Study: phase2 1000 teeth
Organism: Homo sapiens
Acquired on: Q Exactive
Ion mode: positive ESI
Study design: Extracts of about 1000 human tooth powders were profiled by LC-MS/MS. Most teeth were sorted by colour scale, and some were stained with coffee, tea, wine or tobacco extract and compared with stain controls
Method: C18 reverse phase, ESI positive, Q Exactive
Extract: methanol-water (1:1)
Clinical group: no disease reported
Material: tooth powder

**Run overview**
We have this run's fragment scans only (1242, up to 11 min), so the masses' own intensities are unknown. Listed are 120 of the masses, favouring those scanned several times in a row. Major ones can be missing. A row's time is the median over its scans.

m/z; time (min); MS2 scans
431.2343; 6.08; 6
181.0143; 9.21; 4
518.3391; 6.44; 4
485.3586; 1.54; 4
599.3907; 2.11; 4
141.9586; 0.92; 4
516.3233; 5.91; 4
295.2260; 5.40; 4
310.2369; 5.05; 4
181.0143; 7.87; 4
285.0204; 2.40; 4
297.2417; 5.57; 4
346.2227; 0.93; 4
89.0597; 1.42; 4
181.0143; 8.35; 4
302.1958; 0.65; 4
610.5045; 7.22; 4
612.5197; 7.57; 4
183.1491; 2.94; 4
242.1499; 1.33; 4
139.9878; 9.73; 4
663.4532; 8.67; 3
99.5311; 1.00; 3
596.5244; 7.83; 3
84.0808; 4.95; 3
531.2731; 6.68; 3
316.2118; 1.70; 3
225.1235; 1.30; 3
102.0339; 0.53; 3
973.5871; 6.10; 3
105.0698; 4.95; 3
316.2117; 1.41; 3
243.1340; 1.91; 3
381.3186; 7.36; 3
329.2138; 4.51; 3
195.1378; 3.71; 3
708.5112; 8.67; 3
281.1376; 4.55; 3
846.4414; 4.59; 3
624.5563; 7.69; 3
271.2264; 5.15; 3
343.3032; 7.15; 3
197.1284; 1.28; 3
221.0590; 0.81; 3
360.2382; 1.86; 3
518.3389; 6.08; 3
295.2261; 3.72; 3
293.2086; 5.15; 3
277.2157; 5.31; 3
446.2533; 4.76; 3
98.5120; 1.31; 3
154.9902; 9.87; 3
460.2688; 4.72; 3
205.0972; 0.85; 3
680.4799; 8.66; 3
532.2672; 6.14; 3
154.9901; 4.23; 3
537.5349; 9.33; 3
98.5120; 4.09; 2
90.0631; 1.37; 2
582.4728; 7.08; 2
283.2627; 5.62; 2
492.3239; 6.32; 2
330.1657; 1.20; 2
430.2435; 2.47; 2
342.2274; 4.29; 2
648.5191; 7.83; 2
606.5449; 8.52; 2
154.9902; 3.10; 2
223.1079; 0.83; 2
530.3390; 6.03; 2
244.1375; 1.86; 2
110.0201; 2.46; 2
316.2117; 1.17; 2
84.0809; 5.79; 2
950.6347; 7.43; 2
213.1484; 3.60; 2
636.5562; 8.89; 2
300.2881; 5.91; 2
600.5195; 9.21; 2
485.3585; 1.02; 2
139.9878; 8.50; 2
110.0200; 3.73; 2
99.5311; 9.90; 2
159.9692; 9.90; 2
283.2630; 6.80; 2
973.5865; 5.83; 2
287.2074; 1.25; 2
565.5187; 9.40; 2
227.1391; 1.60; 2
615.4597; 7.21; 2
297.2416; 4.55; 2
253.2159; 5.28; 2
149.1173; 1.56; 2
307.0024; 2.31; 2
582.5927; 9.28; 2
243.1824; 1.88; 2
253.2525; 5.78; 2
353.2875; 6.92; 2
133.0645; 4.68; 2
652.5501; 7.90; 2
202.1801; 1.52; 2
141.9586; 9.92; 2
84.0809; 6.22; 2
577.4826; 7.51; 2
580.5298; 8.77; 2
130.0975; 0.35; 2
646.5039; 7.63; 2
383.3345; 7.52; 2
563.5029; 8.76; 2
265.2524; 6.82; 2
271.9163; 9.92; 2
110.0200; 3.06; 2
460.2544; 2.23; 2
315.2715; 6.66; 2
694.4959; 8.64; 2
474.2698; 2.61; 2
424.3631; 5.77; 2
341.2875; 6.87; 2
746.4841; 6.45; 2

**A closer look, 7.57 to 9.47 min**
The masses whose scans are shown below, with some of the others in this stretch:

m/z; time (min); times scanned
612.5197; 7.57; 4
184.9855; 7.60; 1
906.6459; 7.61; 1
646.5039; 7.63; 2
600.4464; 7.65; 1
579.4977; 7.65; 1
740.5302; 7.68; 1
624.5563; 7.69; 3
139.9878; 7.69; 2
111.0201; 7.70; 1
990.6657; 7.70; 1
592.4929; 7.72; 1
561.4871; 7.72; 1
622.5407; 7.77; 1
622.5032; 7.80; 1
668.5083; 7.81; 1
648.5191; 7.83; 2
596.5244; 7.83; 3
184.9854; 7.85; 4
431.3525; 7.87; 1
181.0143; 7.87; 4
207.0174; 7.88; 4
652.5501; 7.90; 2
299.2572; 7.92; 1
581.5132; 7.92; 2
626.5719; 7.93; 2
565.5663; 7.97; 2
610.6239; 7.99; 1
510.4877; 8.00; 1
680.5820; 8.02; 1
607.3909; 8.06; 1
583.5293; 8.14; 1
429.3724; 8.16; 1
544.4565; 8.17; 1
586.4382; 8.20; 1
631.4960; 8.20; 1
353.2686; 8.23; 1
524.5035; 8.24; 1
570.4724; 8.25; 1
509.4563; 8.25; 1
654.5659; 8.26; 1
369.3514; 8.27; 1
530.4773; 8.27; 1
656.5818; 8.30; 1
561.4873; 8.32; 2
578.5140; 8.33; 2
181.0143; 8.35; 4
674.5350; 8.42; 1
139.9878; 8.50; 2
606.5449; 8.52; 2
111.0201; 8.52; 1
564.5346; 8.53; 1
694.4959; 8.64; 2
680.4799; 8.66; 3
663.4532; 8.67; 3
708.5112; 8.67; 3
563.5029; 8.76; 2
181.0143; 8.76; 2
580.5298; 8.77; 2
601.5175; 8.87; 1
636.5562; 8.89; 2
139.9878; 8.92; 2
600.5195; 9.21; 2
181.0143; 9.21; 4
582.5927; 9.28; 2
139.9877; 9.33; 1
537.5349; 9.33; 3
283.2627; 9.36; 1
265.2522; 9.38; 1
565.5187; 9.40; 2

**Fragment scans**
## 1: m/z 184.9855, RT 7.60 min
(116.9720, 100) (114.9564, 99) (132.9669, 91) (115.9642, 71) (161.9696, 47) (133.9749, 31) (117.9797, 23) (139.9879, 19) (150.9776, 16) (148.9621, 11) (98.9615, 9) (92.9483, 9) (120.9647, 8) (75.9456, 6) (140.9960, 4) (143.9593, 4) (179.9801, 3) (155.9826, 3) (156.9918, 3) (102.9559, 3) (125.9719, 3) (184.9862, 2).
Likely inorganic or metal-containing ion.

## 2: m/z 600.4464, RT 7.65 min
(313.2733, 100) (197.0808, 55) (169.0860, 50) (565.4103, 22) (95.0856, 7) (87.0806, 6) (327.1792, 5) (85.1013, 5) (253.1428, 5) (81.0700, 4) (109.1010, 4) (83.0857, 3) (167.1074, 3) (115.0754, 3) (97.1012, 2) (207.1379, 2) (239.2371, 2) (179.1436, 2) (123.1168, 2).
Ion C33H62NO8+, likely [M+NH4]+ of C33H58O8; structure open.
Peak assignments: 565.4103: C33H57O7+ (H2O + NH3 lost); 327.1792: C17H27O6+; 313.2733: C19H37O3+; 253.1428: C14H21O4+; 197.0808: C10H13O4+; 169.0860: C9H13O3+; 95.0856: C7H11+; 87.0806: C5H11O+; 85.1013: C6H13+; 81.0700: C6H9+

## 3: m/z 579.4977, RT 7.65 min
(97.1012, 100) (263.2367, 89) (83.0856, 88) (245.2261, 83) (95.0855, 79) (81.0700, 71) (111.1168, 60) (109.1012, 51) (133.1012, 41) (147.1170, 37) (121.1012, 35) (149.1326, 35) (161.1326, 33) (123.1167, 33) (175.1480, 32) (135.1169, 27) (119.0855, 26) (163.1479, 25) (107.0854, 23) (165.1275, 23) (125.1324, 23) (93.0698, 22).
Best ion formula, uncertain: C36H67O5+.
Peak assignments: 263.2367: C18H31O+; 245.2261: C18H29+; 175.1480: C13H19+; 165.1275: C11H17O+; 163.1479: C12H19+; 161.1326: C12H17+; 149.1326: C11H17+; 147.1170: C11H15+; 135.1169: C10H15+; 133.1012: C10H13+; 125.1324: C9H17+; 123.1167: C9H15+; 121.1012: C9H13+; 119.0855: C9H11+; 111.1168: C8H15+; 109.1012: C8H13+; 107.0854: C8H11+; 97.1012: C7H13+; 95.0855: C7H11+; 93.0698: C7H9+; 83.0856: C6H11+; 81.0700: C6H9+
Possible structures for C36H66O5 [M+H]+ (probability): 16% CCCCCCC(O)CC=CCCCCCCCC(=O)OC(CC=CCCCCCCCC(=O)O)CCCCCC; 7% CCCCCCC(O)CC=CCCCCCCCC(=O)OC(=O)CCCCCCCC=CCC(O)CCCCCC; 5% CCCCCCC(CC=CCCCCCCCC(=O)O)OC(CC=CCCCCCCCC(=O)O)CCCCCC; 3% 10-[(Z)-10-hydroxyoctadec-12-enoyl]oxyoctadec-12-enoic acid, CCCCCC=CCC(O)CCCCCCCCC(=O)OC(CC=CCCCCC)CCCCCCCCC(=O)O; 69% none of these

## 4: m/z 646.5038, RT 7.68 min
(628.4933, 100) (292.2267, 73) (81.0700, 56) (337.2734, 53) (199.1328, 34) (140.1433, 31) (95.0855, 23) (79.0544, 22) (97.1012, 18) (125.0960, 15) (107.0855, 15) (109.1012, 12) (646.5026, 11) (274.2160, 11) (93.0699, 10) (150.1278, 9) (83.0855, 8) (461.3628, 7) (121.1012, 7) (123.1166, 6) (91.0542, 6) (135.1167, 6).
Ion C39H68NO6+, likely [M+H]+ of C39H67NO6; structure open.
Peak assignments: 646.5026: precursor; 628.4933: C39H66NO5+ (H2O lost); 461.3628: C29H49O4+; 337.2734: C21H37O3+; 292.2267: C18H30NO2+; 274.2160: C18H28NO+; 199.1328: C11H19O3+; 150.1278: C10H16N+; 140.1433: C9H18N+; 135.1167: C10H15+; 125.0960: C8H13O+; 123.1166: C9H15+; 121.1012: C9H13+; 109.1012: C8H13+; 107.0855: C8H11+; 97.1012: C7H13+; 95.0855: C7H11+; 93.0699: C7H9+; 91.0542: C7H7+; 83.0855: C6H11+; 81.0700: C6H9+; 79.0544: C6H7+

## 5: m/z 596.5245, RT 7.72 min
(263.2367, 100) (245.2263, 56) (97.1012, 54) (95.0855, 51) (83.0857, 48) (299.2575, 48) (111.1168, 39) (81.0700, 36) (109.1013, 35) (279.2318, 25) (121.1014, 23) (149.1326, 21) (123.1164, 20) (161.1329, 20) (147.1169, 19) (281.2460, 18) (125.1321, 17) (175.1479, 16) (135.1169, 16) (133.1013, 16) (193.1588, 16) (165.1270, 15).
Ion C36H70NO5+, likely [M+NH4]+ of C36H66O5; structure open.
Peak assignments: 299.2575: C18H35O3+; 279.2318: C18H31O2+; 263.2367: C18H31O+; 245.2263: C18H29+; 193.1588: C13H21O+; 175.1479: C13H19+; 165.1270: C11H17O+; 161.1329: C12H17+; 149.1326: C11H17+; 147.1169: C11H15+; 135.1169: C10H15+; 133.1013: C10H13+; 125.1321: C9H17+; 123.1164: C9H15+; 121.1014: C9H13+; 111.1168: C8H15+; 109.1013: C8H13+; 97.1012: C7H13+; 95.0855: C7H11+; 83.0857: C6H11+; 81.0700: C6H9+

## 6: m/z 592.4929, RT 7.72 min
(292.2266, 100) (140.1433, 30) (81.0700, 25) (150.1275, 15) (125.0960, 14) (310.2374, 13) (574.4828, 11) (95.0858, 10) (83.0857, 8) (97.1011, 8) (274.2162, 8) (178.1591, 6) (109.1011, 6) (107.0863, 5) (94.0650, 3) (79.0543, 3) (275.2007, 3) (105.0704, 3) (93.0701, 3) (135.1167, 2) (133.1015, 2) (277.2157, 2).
Ion formula C36H66NO5+; adduct and structure open.
Peak assignments: 574.4828: C36H64NO4+ (H2O lost); 310.2374: C18H32NO3+; 292.2266: C18H30NO2+; 274.2162: C18H28NO+; 178.1591: C12H20N+; 150.1275: C10H16N+; 140.1433: C9H18N+; 125.0960: C8H13O+; 109.1011: C8H13+; 107.0863: C8H11+; 97.1011: C7H13+; 95.0858: C7H11+; 83.0857: C6H11+; 81.0700: C6H9+

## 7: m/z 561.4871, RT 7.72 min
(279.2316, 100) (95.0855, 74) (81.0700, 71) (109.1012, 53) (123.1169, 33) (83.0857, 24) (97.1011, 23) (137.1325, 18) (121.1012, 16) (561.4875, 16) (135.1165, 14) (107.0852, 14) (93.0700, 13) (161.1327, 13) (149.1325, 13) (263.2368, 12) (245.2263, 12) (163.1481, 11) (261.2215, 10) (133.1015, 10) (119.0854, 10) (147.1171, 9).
Ion formula C36H65O4+; adduct and structure open. Class: Fatty Acyls.
Peak assignments: 561.4875: precursor; 279.2316: C18H31O2+; 263.2368: C18H31O+; 261.2215: C18H29O+; 245.2263: C18H29+; 163.1481: C12H19+; 161.1327: C12H17+; 149.1325: C11H17+; 147.1171: C11H15+; 137.1325: C10H17+; 135.1165: C10H15+; 133.1015: C10H13+; 123.1169: C9H15+; 121.1012: C9H13+; 119.0854: C9H11+; 109.1012: C8H13+; 107.0852: C8H11+; 97.1011: C7H13+; 95.0855: C7H11+; 93.0700: C7H9+; 83.0857: C6H11+; 81.0700: C6H9+

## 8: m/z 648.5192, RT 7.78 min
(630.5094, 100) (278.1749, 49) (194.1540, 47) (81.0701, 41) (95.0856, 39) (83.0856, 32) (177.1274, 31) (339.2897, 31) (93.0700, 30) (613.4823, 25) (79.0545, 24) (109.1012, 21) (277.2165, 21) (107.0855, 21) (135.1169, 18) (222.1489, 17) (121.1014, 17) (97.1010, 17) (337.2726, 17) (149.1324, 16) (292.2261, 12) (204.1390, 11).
Ion C39H70NO6+, likely [M+H]+ of C39H69NO6; structure open.
Peak assignments: 630.5094: C39H68NO5+ (H2O lost); 613.4823: C39H65O5+ (H2O + NH3 lost); 339.2897: C21H39O3+; 337.2726: C21H37O3+; 292.2261: C18H30NO2+; 278.1749: C16H24NO3+; 277.2165: C18H29O2+; 222.1489: C13H20NO2+; 204.1390: C13H18NO+; 194.1540: C12H20NO+; 177.1274: C12H17O+; 149.1324: C11H17+; 135.1169: C10H15+; 121.1014: C9H13+; 109.1012: C8H13+; 107.0855: C8H11+; 97.1010: C7H13+; 95.0856: C7H11+; 93.0700: C7H9+; 83.0856: C6H11+; 81.0701: C6H9+; 79.0545: C6H7+

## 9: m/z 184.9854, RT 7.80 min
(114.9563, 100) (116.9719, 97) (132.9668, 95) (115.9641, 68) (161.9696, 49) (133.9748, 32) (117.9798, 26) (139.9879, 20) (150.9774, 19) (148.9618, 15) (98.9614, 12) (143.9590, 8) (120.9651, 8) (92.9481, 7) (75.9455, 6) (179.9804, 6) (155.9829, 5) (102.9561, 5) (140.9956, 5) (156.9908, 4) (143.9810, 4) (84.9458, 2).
Likely inorganic or metal-containing ion.

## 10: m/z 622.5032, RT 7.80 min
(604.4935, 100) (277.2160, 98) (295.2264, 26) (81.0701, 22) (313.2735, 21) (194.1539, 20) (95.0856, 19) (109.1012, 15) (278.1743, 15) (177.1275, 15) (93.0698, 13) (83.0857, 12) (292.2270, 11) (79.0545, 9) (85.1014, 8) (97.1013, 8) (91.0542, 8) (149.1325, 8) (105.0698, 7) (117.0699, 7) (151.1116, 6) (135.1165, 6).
Best ion formula, uncertain: C37H68NO6+. Another ion of the same compound would help confirm this.
Peak assignments: 604.4935: C37H66NO5+ (H2O lost); 313.2735: C19H37O3+; 295.2264: C18H31O3+; 292.2270: C18H30NO2+; 278.1743: C16H24NO3+; 277.2160: C18H29O2+; 194.1539: C12H20NO+; 177.1275: C12H17O+; 151.1116: C10H15O+; 149.1325: C11H17+; 135.1165: C10H15+; 117.0699: C9H9+; 109.1012: C8H13+; 105.0698: C8H9+; 97.1013: C7H13+; 95.0856: C7H11+; 93.0698: C7H9+; 91.0542: C7H7+; 85.1014: C6H13+; 83.0857: C6H11+; 81.0701: C6H9+; 79.0545: C6H7+

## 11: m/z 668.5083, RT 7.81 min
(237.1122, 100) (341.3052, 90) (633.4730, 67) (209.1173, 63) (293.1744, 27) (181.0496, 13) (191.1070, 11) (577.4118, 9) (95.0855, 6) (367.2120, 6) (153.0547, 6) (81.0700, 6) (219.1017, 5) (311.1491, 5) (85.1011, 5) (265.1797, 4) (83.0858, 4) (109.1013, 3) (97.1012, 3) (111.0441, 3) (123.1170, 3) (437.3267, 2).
Ion C38H70NO8+, likely [M+NH4]+ of C38H66O8; structure open.
Peak assignments: 633.4730: C38H65O7+ (H2O + NH3 lost); 367.2120: C20H31O6+; 341.3052: C21H41O3+; 311.1491: C16H23O6+; 293.1744: C17H25O4+; 237.1122: C13H17O4+; 219.1017: C13H15O3+; 209.1173: C12H17O3+; 191.1070: C12H15O2+; 181.0496: C9H9O4+; 153.0547: C8H9O3+; 95.0855: C7H11+; 85.1011: C6H13+; 81.0700: C6H9+

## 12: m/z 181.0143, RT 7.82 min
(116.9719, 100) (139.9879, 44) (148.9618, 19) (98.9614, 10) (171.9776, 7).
Likely inorganic or metal-containing ion.

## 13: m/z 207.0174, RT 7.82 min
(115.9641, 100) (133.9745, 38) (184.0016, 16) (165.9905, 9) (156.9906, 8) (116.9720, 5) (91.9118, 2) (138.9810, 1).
Likely inorganic or metal-containing ion. A better scan would help confirm this.

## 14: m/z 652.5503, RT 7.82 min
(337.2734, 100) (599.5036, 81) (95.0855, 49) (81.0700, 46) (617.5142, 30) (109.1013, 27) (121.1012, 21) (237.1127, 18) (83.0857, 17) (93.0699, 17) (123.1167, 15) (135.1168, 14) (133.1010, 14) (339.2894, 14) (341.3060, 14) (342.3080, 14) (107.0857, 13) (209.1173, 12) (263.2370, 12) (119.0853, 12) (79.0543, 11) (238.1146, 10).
Best ion formula, uncertain: C39H74NO6+.
Peak assignments: 617.5142: C39H69O5+ (H2O + NH3 lost); 599.5036: C39H67O4+ (2 H2O + NH3 lost); 341.3060: C21H41O3+; 339.2894: C21H39O3+; 337.2734: C21H37O3+; 263.2370: C18H31O+; 237.1127: C13H17O4+; 209.1173: C12H17O3+; 135.1168: C10H15+; 133.1010: C10H13+; 123.1167: C9H15+; 121.1012: C9H13+; 119.0853: C9H11+; 109.1013: C8H13+; 107.0857: C8H11+; 95.0855: C7H11+; 93.0699: C7H9+; 83.0857: C6H11+; 81.0700: C6H9+; 79.0543: C6H7+

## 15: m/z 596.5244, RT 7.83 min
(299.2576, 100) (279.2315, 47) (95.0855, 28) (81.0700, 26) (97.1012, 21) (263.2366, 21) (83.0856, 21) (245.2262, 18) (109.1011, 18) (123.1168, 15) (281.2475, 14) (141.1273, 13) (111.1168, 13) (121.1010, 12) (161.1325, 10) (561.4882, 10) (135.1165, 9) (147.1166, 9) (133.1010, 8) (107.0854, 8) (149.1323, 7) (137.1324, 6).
Ion C36H70NO5+, likely [M+NH4]+ of C36H66O5; structure open.
Peak assignments: 561.4882: C36H65O4+ (H2O + NH3 lost); 299.2576: C18H35O3+; 281.2475: C18H33O2+; 279.2315: C18H31O2+; 263.2366: C18H31O+; 245.2262: C18H29+; 161.1325: C12H17+; 149.1323: C11H17+; 147.1166: C11H15+; 141.1273: C9H17O+; 137.1324: C10H17+; 135.1165: C10H15+; 133.1010: C10H13+; 123.1168: C9H15+; 121.1010: C9H13+; 111.1168: C8H15+; 109.1011: C8H13+; 107.0854: C8H11+; 97.1012: C7H13+; 95.0855: C7H11+; 83.0856: C6H11+; 81.0700: C6H9+
Possible structures for C36H66O5 [M+NH4]+ (probability): 8% CCCCCC=CCC(CCCCCCCCC(=O)O)OC(CC=CCCCCC)CCCCCCCCC(=O)O; 6% CCCCCCC(O)CC=CCCCCCCCC(=O)OC(CC=CCCCCCCCC(=O)O)CCCCCC; 3% 13-[(Z)-13-hydroxyoctadec-9-enoyl]oxyoctadec-9-enoic acid, CCCCCC(O)CCC=CCCCCCCCC(=O)OC(CCC=CCCCCCCCC(=O)O)CCCCC; 83% none of these

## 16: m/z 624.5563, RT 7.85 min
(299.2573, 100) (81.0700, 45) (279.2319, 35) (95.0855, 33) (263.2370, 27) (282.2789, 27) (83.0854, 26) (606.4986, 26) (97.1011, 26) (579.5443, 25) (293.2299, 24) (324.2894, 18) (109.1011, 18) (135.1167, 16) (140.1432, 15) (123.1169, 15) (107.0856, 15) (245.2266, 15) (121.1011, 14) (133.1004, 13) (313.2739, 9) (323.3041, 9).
Best ion formula, uncertain: C38H74NO5+. A better scan would help confirm this.
Peak assignments: 324.2894: C20H38NO2+; 313.2739: C19H37O3+; 299.2573: C18H35O3+; 282.2789: C18H36NO+; 279.2319: C18H31O2+; 263.2370: C18H31O+; 245.2266: C18H29+; 135.1167: C10H15+; 133.1004: C10H13+; 123.1169: C9H15+; 121.1011: C9H13+; 109.1011: C8H13+; 107.0856: C8H11+; 97.1011: C7H13+; 95.0855: C7H11+; 83.0854: C6H11+; 81.0700: C6H9+

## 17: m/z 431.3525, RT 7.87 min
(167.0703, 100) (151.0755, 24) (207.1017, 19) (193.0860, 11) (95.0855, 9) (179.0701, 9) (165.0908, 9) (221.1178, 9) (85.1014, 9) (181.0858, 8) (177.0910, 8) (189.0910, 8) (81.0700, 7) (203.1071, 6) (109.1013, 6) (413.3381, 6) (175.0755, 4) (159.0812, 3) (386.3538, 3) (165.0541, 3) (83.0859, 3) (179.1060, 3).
Ion formula C28H47O3+; adduct and structure open. Class: Prenol lipids.
Peak assignments: 221.1178: C13H17O3+; 207.1017: C12H15O3+; 203.1071: C13H15O2+; 193.0860: C11H13O3+; 189.0910: C12H13O2+; 181.0858: C10H13O3+; 179.0701: C10H11O3+; 177.0910: C11H13O2+; 167.0703: C9H11O3+; 165.0908: C10H13O2+; 151.0755: C9H11O2+; 109.1013: C8H13+; 95.0855: C7H11+; 85.1014: C6H13+; 81.0700: C6H9+

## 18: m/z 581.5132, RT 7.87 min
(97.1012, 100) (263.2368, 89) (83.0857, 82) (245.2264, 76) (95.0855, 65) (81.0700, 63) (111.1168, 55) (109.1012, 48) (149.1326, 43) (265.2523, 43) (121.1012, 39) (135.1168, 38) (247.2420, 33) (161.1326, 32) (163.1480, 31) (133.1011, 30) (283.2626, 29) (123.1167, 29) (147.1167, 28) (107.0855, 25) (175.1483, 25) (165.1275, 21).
Ion C36H69O5+, likely [M+H]+ of C36H68O5; structure open.
Peak assignments: 283.2626: C18H35O2+; 265.2523: C18H33O+; 263.2368: C18H31O+; 247.2420: C18H31+; 245.2264: C18H29+; 175.1483: C13H19+; 165.1275: C11H17O+; 163.1480: C12H19+; 161.1326: C12H17+; 149.1326: C11H17+; 147.1167: C11H15+; 135.1168: C10H15+; 133.1011: C10H13+; 123.1167: C9H15+; 121.1012: C9H13+; 111.1168: C8H15+; 109.1012: C8H13+; 107.0855: C8H11+; 97.1012: C7H13+; 95.0855: C7H11+; 83.0857: C6H11+; 81.0700: C6H9+
Possible structures for C36H68O5 [M+H]+ (probability): 16% 12-(12-hydroxyoctadecanoyloxy)octadec-9-enoic acid, CCCCCCC(O)CCCCCCCCCCC(=O)OC(CC=CCCCCCCCC(=O)O)CCCCCC; 7% [(Z,12R)-12-hydroxyoctadec-9-enoyl] 12-hydroxyoctadecanoate, CCCCCCC(O)CC=CCCCCCCCC(=O)OC(=O)CCCCCCCCCCC(O)CCCCCC; 77% none of these

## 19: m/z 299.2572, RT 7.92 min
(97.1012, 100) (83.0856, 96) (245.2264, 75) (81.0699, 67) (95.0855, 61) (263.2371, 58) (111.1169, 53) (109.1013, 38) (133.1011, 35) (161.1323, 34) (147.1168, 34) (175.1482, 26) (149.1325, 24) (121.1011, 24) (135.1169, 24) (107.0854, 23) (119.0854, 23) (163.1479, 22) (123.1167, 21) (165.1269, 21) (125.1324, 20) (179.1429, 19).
Ion C18H35O3+, likely [M+H]+ of C18H34O3; structure open.
Peak assignments: 263.2371: C18H31O+ (2 H2O lost); 245.2264: C18H29+ (3 H2O lost); 163.1479: C12H19+; 161.1323: C12H17+; 149.1325: C11H17+; 147.1168: C11H15+; 135.1169: C10H15+; 133.1011: C10H13+; 125.1324: C9H17+; 123.1167: C9H15+; 121.1011: C9H13+; 119.0854: C9H11+; 111.1169: C8H15+; 109.1013: C8H13+; 107.0854: C8H11+; 97.1012: C7H13+; 95.0855: C7H11+; 83.0856: C6H11+; 81.0699: C6H9+
Possible structures for C18H34O3 [M+H]+ (probability): 31% FA 18:1+1O, CCCCCCCCC1OC1CCCCCCCC(=O)O; 5% 10-Oxooctadecanoic acid, CCCCCCCCC(=O)CCCCCCCCC(=O)O; 4% 12-Oxooctadecanoic acid, CCCCCCC(=O)CCCCCCCCCCC(=O)O; 60% none of these

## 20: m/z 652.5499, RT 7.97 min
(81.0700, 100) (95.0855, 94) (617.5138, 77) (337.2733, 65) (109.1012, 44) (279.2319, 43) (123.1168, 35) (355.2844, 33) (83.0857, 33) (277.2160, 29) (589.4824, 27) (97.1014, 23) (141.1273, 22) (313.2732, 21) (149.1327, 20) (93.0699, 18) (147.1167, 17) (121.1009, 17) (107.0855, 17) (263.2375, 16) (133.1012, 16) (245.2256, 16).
Best ion formula, uncertain: C39H74NO6+.
Peak assignments: 617.5138: C39H69O5+ (H2O + NH3 lost); 589.4824: C37H65O5+; 355.2844: C21H39O4+; 337.2733: C21H37O3+; 313.2732: C19H37O3+; 279.2319: C18H31O2+; 277.2160: C18H29O2+; 263.2375: C18H31O+; 245.2256: C18H29+; 149.1327: C11H17+; 147.1167: C11H15+; 141.1273: C9H17O+; 133.1012: C10H13+; 123.1168: C9H15+; 121.1009: C9H13+; 109.1012: C8H13+; 107.0855: C8H11+; 97.1014: C7H13+; 95.0855: C7H11+; 93.0699: C7H9+; 83.0857: C6H11+; 81.0700: C6H9+

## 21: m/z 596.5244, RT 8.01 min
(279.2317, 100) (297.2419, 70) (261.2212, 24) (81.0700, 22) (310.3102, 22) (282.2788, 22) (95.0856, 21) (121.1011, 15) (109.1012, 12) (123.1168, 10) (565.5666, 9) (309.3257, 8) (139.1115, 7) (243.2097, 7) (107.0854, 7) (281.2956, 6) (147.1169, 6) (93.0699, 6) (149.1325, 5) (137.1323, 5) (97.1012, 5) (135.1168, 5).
Ion formula C36H70NO5+; adduct and structure open. Class: Fatty Acyls.
Peak assignments: 310.3102: C20H40NO+; 297.2419: C18H33O3+; 282.2788: C18H36NO+; 279.2317: C18H31O2+; 261.2212: C18H29O+; 243.2097: C18H27+; 149.1325: C11H17+; 147.1169: C11H15+; 139.1115: C9H15O+; 137.1323: C10H17+; 135.1168: C10H15+; 123.1168: C9H15+; 121.1011: C9H13+; 109.1012: C8H13+; 107.0854: C8H11+; 97.1012: C7H13+; 95.0856: C7H11+; 93.0699: C7H9+; 81.0700: C6H9+

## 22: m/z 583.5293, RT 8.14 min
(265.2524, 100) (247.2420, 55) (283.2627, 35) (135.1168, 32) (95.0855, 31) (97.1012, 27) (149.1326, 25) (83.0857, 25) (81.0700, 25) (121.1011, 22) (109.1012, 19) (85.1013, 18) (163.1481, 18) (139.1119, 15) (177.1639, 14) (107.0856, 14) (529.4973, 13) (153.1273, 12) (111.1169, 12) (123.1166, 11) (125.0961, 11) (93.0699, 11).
Ion C36H71O5+, likely [M+H]+ of C36H70O5; structure open. Class: Fatty Acyls.
Peak assignments: 529.4973: C36H65O2+ (3 H2O lost); 283.2627: C18H35O2+; 265.2524: C18H33O+; 247.2420: C18H31+; 177.1639: C13H21+; 163.1481: C12H19+; 153.1273: C10H17O+; 149.1326: C11H17+; 139.1119: C9H15O+; 135.1168: C10H15+; 125.0961: C8H13O+; 123.1166: C9H15+; 121.1011: C9H13+; 111.1169: C8H15+; 109.1012: C8H13+; 107.0856: C8H11+; 97.1012: C7H13+; 95.0855: C7H11+; 93.0699: C7H9+; 85.1013: C6H13+; 83.0857: C6H11+; 81.0700: C6H9+
Possible structures for C36H70O5 [M+H]+ (probability): 17% 12-(12-hydroxyoctadecanoyloxy)octadecanoic acid, CCCCCCC(O)CCCCCCCCCCC(=O)OC(CCCCCC)CCCCCCCCCCC(=O)O; 5% 12-(7-hydroxyoctadecanoyloxy)octadecanoic acid, CCCCCCCCCCCC(O)CCCCCC(=O)OC(CCCCCC)CCCCCCCCCCC(=O)O; 3% 8-hydroxyoctadecanoyl 8-hydroxyoctadecanoate, CCCCCCCCCCC(O)CCCCCCC(=O)OC(=O)CCCCCCC(O)CCCCCCCCCC; 75% none of these

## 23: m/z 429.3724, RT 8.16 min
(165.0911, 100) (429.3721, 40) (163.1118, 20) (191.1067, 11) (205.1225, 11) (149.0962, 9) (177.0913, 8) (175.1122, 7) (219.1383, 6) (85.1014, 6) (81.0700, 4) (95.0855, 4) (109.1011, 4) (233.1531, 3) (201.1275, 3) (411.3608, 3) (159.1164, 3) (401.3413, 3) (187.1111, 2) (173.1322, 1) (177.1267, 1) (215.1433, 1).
Ion formula C29H49O2+; adduct and structure open. Class: Prenol lipids.
Peak assignments: 429.3721: precursor; 219.1383: C14H19O2+; 205.1225: C13H17O2+; 191.1067: C12H15O2+; 177.0913: C11H13O2+; 175.1122: C12H15O+; 165.0911: C10H13O2+; 163.1118: C11H15O+; 149.0962: C10H13O+; 95.0855: C7H11+; 85.1014: C6H13+; 81.0700: C6H9+

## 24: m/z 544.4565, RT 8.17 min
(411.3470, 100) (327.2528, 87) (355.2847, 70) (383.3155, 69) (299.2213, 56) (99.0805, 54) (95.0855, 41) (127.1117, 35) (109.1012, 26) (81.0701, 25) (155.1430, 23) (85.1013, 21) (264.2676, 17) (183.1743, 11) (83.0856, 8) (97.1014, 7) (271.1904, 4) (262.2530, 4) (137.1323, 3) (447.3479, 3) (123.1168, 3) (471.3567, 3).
Best ion formula, uncertain: C31H62NO6+.
Peak assignments: 411.3470: C25H47O4+; 383.3155: C23H43O4+; 355.2847: C21H39O4+; 327.2528: C19H35O4+; 299.2213: C17H31O4+; 271.1904: C15H27O4+; 264.2676: C18H34N+; 183.1743: C12H23O+; 155.1430: C10H19O+; 127.1117: C8H15O+; 109.1012: C8H13+; 99.0805: C6H11O+; 97.1014: C7H13+; 95.0855: C7H11+; 85.1013: C6H13+; 83.0856: C6H11+; 81.0701: C6H9+

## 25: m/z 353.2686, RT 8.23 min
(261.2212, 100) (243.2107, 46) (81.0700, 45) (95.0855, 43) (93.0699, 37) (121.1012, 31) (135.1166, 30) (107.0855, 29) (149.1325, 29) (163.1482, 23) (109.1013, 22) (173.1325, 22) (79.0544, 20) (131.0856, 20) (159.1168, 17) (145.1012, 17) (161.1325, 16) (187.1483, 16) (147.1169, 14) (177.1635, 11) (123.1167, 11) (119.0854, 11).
[M+H]+ of MG 18:3, C21H36O4.
Peak assignments: 261.2212: C18H29O+ (C3H8O3 lost); 243.2107: C18H27+; 187.1483: C14H19+; 177.1635: C13H21+; 173.1325: C13H17+; 163.1482: C12H19+; 161.1325: C12H17+; 159.1168: C12H15+; 149.1325: C11H17+; 147.1169: C11H15+; 145.1012: C11H13+; 135.1166: C10H15+; 131.0856: C10H11+; 123.1167: C9H15+; 121.1012: C9H13+; 119.0854: C9H11+; 109.1013: C8H13+; 107.0855: C8H11+; 95.0855: C7H11+; 93.0699: C7H9+; 81.0700: C6H9+; 79.0544: C6H7+

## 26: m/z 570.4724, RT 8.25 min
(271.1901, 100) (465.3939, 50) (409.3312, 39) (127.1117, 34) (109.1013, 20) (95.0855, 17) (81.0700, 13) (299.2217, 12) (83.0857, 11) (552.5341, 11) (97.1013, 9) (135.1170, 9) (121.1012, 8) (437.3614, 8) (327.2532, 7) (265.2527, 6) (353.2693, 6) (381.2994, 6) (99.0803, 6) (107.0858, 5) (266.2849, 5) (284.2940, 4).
triacylglycerol; TG 30:1; C33H60O6; [M+NH4]+.
Peak assignments: 465.3939: C29H53O4+; 437.3614: C27H49O4+; 409.3312: C25H45O4+; 381.2994: C23H41O4+; 353.2693: C21H37O4+; 327.2532: C19H35O4+; 299.2217: C17H31O4+; 284.2940: C18H38NO+; 271.1901: C15H27O4+; 266.2849: C18H36N+; 265.2527: C18H33O+; 135.1170: C10H15+; 127.1117: C8H15O+; 121.1012: C9H13+; 109.1013: C8H13+; 107.0858: C8H11+; 99.0803: C6H11O+; 97.1013: C7H13+; 95.0855: C7H11+; 83.0857: C6H11+; 81.0700: C6H9+

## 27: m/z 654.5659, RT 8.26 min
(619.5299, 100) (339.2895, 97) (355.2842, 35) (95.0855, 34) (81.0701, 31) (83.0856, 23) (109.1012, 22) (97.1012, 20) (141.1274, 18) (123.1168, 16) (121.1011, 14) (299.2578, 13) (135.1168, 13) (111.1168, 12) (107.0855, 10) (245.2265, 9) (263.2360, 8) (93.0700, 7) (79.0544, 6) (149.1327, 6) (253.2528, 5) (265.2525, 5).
Best ion formula, uncertain: C39H76NO6+.
Peak assignments: 619.5299: C39H71O5+ (H2O + NH3 lost); 355.2842: C21H39O4+; 339.2895: C21H39O3+; 299.2578: C18H35O3+; 265.2525: C18H33O+; 263.2360: C18H31O+; 253.2528: C17H33O+; 245.2265: C18H29+; 149.1327: C11H17+; 141.1274: C9H17O+; 135.1168: C10H15+; 123.1168: C9H15+; 121.1011: C9H13+; 111.1168: C8H15+; 109.1012: C8H13+; 107.0855: C8H11+; 97.1012: C7H13+; 95.0855: C7H11+; 93.0700: C7H9+; 83.0856: C6H11+; 81.0701: C6H9+; 79.0544: C6H7+

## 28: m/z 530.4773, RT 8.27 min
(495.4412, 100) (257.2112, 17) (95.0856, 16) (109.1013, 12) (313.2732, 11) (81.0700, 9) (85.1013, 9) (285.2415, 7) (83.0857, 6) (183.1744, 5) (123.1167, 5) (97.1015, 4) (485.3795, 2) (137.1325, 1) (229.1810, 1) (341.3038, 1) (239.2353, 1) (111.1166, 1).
Best ion formula, uncertain: C31H64NO5+.
Peak assignments: 495.4412: C31H59O4+ (H2O + NH3 lost); 313.2732: C19H37O3+; 285.2415: C17H33O3+; 257.2112: C15H29O3+; 183.1744: C12H23O+; 123.1167: C9H15+; 109.1013: C8H13+; 95.0856: C7H11+; 85.1013: C6H13+; 83.0857: C6H11+; 81.0700: C6H9+

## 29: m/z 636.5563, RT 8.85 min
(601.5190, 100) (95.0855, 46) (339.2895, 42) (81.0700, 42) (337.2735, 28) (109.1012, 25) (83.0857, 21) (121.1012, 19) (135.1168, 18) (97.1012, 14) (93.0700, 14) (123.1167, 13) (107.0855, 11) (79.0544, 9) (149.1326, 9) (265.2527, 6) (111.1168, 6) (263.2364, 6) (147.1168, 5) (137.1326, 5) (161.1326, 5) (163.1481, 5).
Lipid: DG 18:1_18:2 (C39H70O5, [M+NH4]+).
Peak assignments: 601.5190: C39H69O4+ (H2O + NH3 lost); 339.2895: C21H39O3+; 337.2735: C21H37O3+; 265.2527: C18H33O+; 263.2364: C18H31O+; 163.1481: C12H19+; 161.1326: C12H17+; 149.1326: C11H17+; 147.1168: C11H15+; 137.1326: C10H17+; 135.1168: C10H15+; 123.1167: C9H15+; 121.1012: C9H13+; 111.1168: C8H15+; 109.1012: C8H13+; 107.0855: C8H11+; 97.1012: C7H13+; 95.0855: C7H11+; 93.0700: C7H9+; 83.0857: C6H11+; 81.0700: C6H9+; 79.0544: C6H7+

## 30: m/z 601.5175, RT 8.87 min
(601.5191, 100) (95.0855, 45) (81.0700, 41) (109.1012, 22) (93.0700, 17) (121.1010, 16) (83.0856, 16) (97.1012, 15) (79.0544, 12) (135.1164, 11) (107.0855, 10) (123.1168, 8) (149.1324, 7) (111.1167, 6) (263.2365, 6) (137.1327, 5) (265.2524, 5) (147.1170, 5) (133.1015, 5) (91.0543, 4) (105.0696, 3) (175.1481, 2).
Elutes with scan 29, and together they fit one molecule, C39H70O5, as [M+NH4]+ there and [M+H-H2O]+ here. That would make the ion C39H69O4+.
Peak assignments: 601.5191: precursor; 265.2524: C18H33O+; 263.2365: C18H31O+; 175.1481: C13H19+; 149.1324: C11H17+; 147.1170: C11H15+; 137.1327: C10H17+; 135.1164: C10H15+; 133.1015: C10H13+; 123.1168: C9H15+; 121.1010: C9H13+; 111.1167: C8H15+; 109.1012: C8H13+; 107.0855: C8H11+; 105.0696: C8H9+; 97.1012: C7H13+; 95.0855: C7H11+; 93.0700: C7H9+; 91.0543: C7H7+; 83.0856: C6H11+; 81.0700: C6H9+; 79.0544: C6H7+

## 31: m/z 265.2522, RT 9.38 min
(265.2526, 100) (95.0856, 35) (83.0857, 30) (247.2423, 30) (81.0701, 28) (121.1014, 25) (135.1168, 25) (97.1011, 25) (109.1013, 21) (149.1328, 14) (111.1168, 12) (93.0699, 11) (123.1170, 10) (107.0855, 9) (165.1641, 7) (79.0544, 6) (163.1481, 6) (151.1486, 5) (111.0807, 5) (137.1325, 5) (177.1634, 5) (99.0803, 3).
Ion formula C18H33O+; adduct and structure open.
Peak assignments: 265.2526: precursor; 247.2423: C18H31+ (H2O lost); 177.1634: C13H21+ (C5H12O lost); 165.1641: C12H21+; 163.1481: C12H19+; 151.1486: C11H19+; 149.1328: C11H17+; 137.1325: C10H17+; 135.1168: C10H15+; 123.1170: C9H15+; 121.1014: C9H13+; 111.1168: C8H15+; 111.0807: C7H11O+; 109.1013: C8H13+; 107.0855: C8H11+; 99.0803: C6H11O+; 97.1011: C7H13+; 95.0856: C7H11+; 93.0699: C7H9+; 83.0857: C6H11+; 81.0701: C6H9+; 79.0544: C6H7+

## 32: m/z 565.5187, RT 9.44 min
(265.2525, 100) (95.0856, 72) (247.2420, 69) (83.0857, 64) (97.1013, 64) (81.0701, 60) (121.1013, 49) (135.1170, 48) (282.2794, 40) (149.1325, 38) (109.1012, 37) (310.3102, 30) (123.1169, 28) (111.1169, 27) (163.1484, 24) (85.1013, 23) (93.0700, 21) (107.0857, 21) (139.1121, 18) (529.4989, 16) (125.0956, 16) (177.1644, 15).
Ion formula C36H69O4+; adduct and structure open. Class: Fatty Acyls. A better scan would help confirm this.
Peak assignments: 529.4989: C36H65O2+ (2 H2O lost); 265.2525: C18H33O+; 247.2420: C18H31+; 177.1644: C13H21+; 163.1484: C12H19+; 149.1325: C11H17+; 139.1121: C9H15O+; 135.1170: C10H15+; 125.0956: C8H13O+; 123.1169: C9H15+; 121.1013: C9H13+; 111.1169: C8H15+; 109.1012: C8H13+; 107.0857: C8H11+; 97.1013: C7H13+; 95.0856: C7H11+; 93.0700: C7H9+; 85.1013: C6H13+; 83.0857: C6H11+; 81.0701: C6H9+

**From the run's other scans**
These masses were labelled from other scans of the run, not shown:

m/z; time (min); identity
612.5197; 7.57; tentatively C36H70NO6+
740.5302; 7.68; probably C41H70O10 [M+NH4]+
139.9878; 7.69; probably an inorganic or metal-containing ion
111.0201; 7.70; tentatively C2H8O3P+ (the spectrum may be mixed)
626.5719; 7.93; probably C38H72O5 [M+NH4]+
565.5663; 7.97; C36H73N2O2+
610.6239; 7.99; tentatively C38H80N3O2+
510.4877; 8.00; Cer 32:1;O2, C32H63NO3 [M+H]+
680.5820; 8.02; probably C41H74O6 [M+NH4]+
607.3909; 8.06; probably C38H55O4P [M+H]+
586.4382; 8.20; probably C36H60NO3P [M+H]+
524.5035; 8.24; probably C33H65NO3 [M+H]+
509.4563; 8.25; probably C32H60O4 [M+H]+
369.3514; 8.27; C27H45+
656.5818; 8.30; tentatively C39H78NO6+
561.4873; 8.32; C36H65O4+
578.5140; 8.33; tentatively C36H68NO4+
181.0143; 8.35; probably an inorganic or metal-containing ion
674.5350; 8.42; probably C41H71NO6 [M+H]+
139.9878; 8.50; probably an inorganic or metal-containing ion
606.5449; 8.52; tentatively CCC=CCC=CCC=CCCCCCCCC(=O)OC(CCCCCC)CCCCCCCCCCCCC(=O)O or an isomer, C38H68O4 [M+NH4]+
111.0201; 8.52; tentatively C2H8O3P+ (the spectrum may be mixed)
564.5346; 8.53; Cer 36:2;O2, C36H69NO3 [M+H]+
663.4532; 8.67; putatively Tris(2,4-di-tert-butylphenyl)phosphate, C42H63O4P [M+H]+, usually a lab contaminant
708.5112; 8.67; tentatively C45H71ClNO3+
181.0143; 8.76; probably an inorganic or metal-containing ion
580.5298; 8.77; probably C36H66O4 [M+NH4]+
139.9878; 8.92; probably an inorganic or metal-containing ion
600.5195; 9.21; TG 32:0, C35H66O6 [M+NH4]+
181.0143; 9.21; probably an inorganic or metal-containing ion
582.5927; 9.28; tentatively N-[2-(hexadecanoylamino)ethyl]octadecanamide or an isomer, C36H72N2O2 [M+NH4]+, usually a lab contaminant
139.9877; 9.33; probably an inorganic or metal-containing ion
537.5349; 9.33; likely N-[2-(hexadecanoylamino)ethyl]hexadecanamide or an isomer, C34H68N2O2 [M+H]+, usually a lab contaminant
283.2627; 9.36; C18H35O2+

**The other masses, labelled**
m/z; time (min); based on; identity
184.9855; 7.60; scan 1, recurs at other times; probably an inorganic or metal-containing ion (perhaps background, or a peak's tail)
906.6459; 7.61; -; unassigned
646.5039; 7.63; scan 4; probably C39H67NO6 [M+H]+
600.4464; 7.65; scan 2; probably C33H58O8 [M+NH4]+
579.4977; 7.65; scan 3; tentatively C36H67O5+
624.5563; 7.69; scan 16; tentatively C38H74NO5+
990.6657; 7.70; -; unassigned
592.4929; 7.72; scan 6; C36H66NO5+
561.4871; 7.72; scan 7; C36H65O4+
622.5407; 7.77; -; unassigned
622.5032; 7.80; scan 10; tentatively C37H68NO6+
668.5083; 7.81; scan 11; probably C38H66O8 [M+NH4]+
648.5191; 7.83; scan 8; probably C39H69NO6 [M+H]+
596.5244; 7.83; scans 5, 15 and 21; probably C36H66O5 [M+NH4]+
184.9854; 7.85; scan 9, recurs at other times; probably an inorganic or metal-containing ion (perhaps background, or a peak's tail)
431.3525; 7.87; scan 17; C28H47O3+
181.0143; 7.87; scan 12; probably an inorganic or metal-containing ion
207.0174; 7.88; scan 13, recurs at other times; probably an inorganic or metal-containing ion (perhaps background, or a peak's tail)
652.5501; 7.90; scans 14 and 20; tentatively C39H74NO6+
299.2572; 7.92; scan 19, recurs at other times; probably C18H34O3 [M+H]+ (perhaps background, or a peak's tail)
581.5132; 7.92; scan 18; probably C36H68O5 [M+H]+
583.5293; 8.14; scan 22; probably C36H70O5 [M+H]+
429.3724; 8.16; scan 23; C29H49O2+
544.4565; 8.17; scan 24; tentatively C31H62NO6+
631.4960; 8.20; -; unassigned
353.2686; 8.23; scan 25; MG 18:3, C21H36O4 [M+H]+
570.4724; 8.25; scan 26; TG 30:1, C33H60O6 [M+NH4]+
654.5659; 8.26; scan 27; tentatively C39H76NO6+
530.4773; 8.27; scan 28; tentatively C31H64NO5+
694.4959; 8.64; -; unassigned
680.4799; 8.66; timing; probably [M+NH4]+ of the molecule that gives 663.4532 (putatively Tris(2,4-di-tert-butylphenyl)phosphate), usually a lab contaminant
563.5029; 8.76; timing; probably [M+H]+ of the molecule that gives 580.5298 (C36H66O4)
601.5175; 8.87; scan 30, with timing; probably [M+H-H2O]+ of the molecule that gives 636.5562 (DG 18:1_18:2)
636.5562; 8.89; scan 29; DG 18:1_18:2, C39H70O5 [M+NH4]+
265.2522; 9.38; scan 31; C18H33O+
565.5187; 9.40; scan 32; probably C36H69O4+

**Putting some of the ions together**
- At 8.67 min, 2 masses probably come from one molecule, putatively Tris(2,4-di-tert-butylphenyl)phosphate (C42H63O4P), usually a lab contaminant: 663.4532 [M+H]+ and 680.4799 [M+NH4]+.
- At 8.77 min, 2 masses probably come from one molecule, C36H66O4: 580.5298 [M+NH4]+ and 563.5029 [M+H]+.
- At 8.89 min, 2 masses probably come from one molecule, DG 18:1_18:2 (C39H70O5): 636.5562 [M+NH4]+ and 601.5175 [M+H-H2O]+.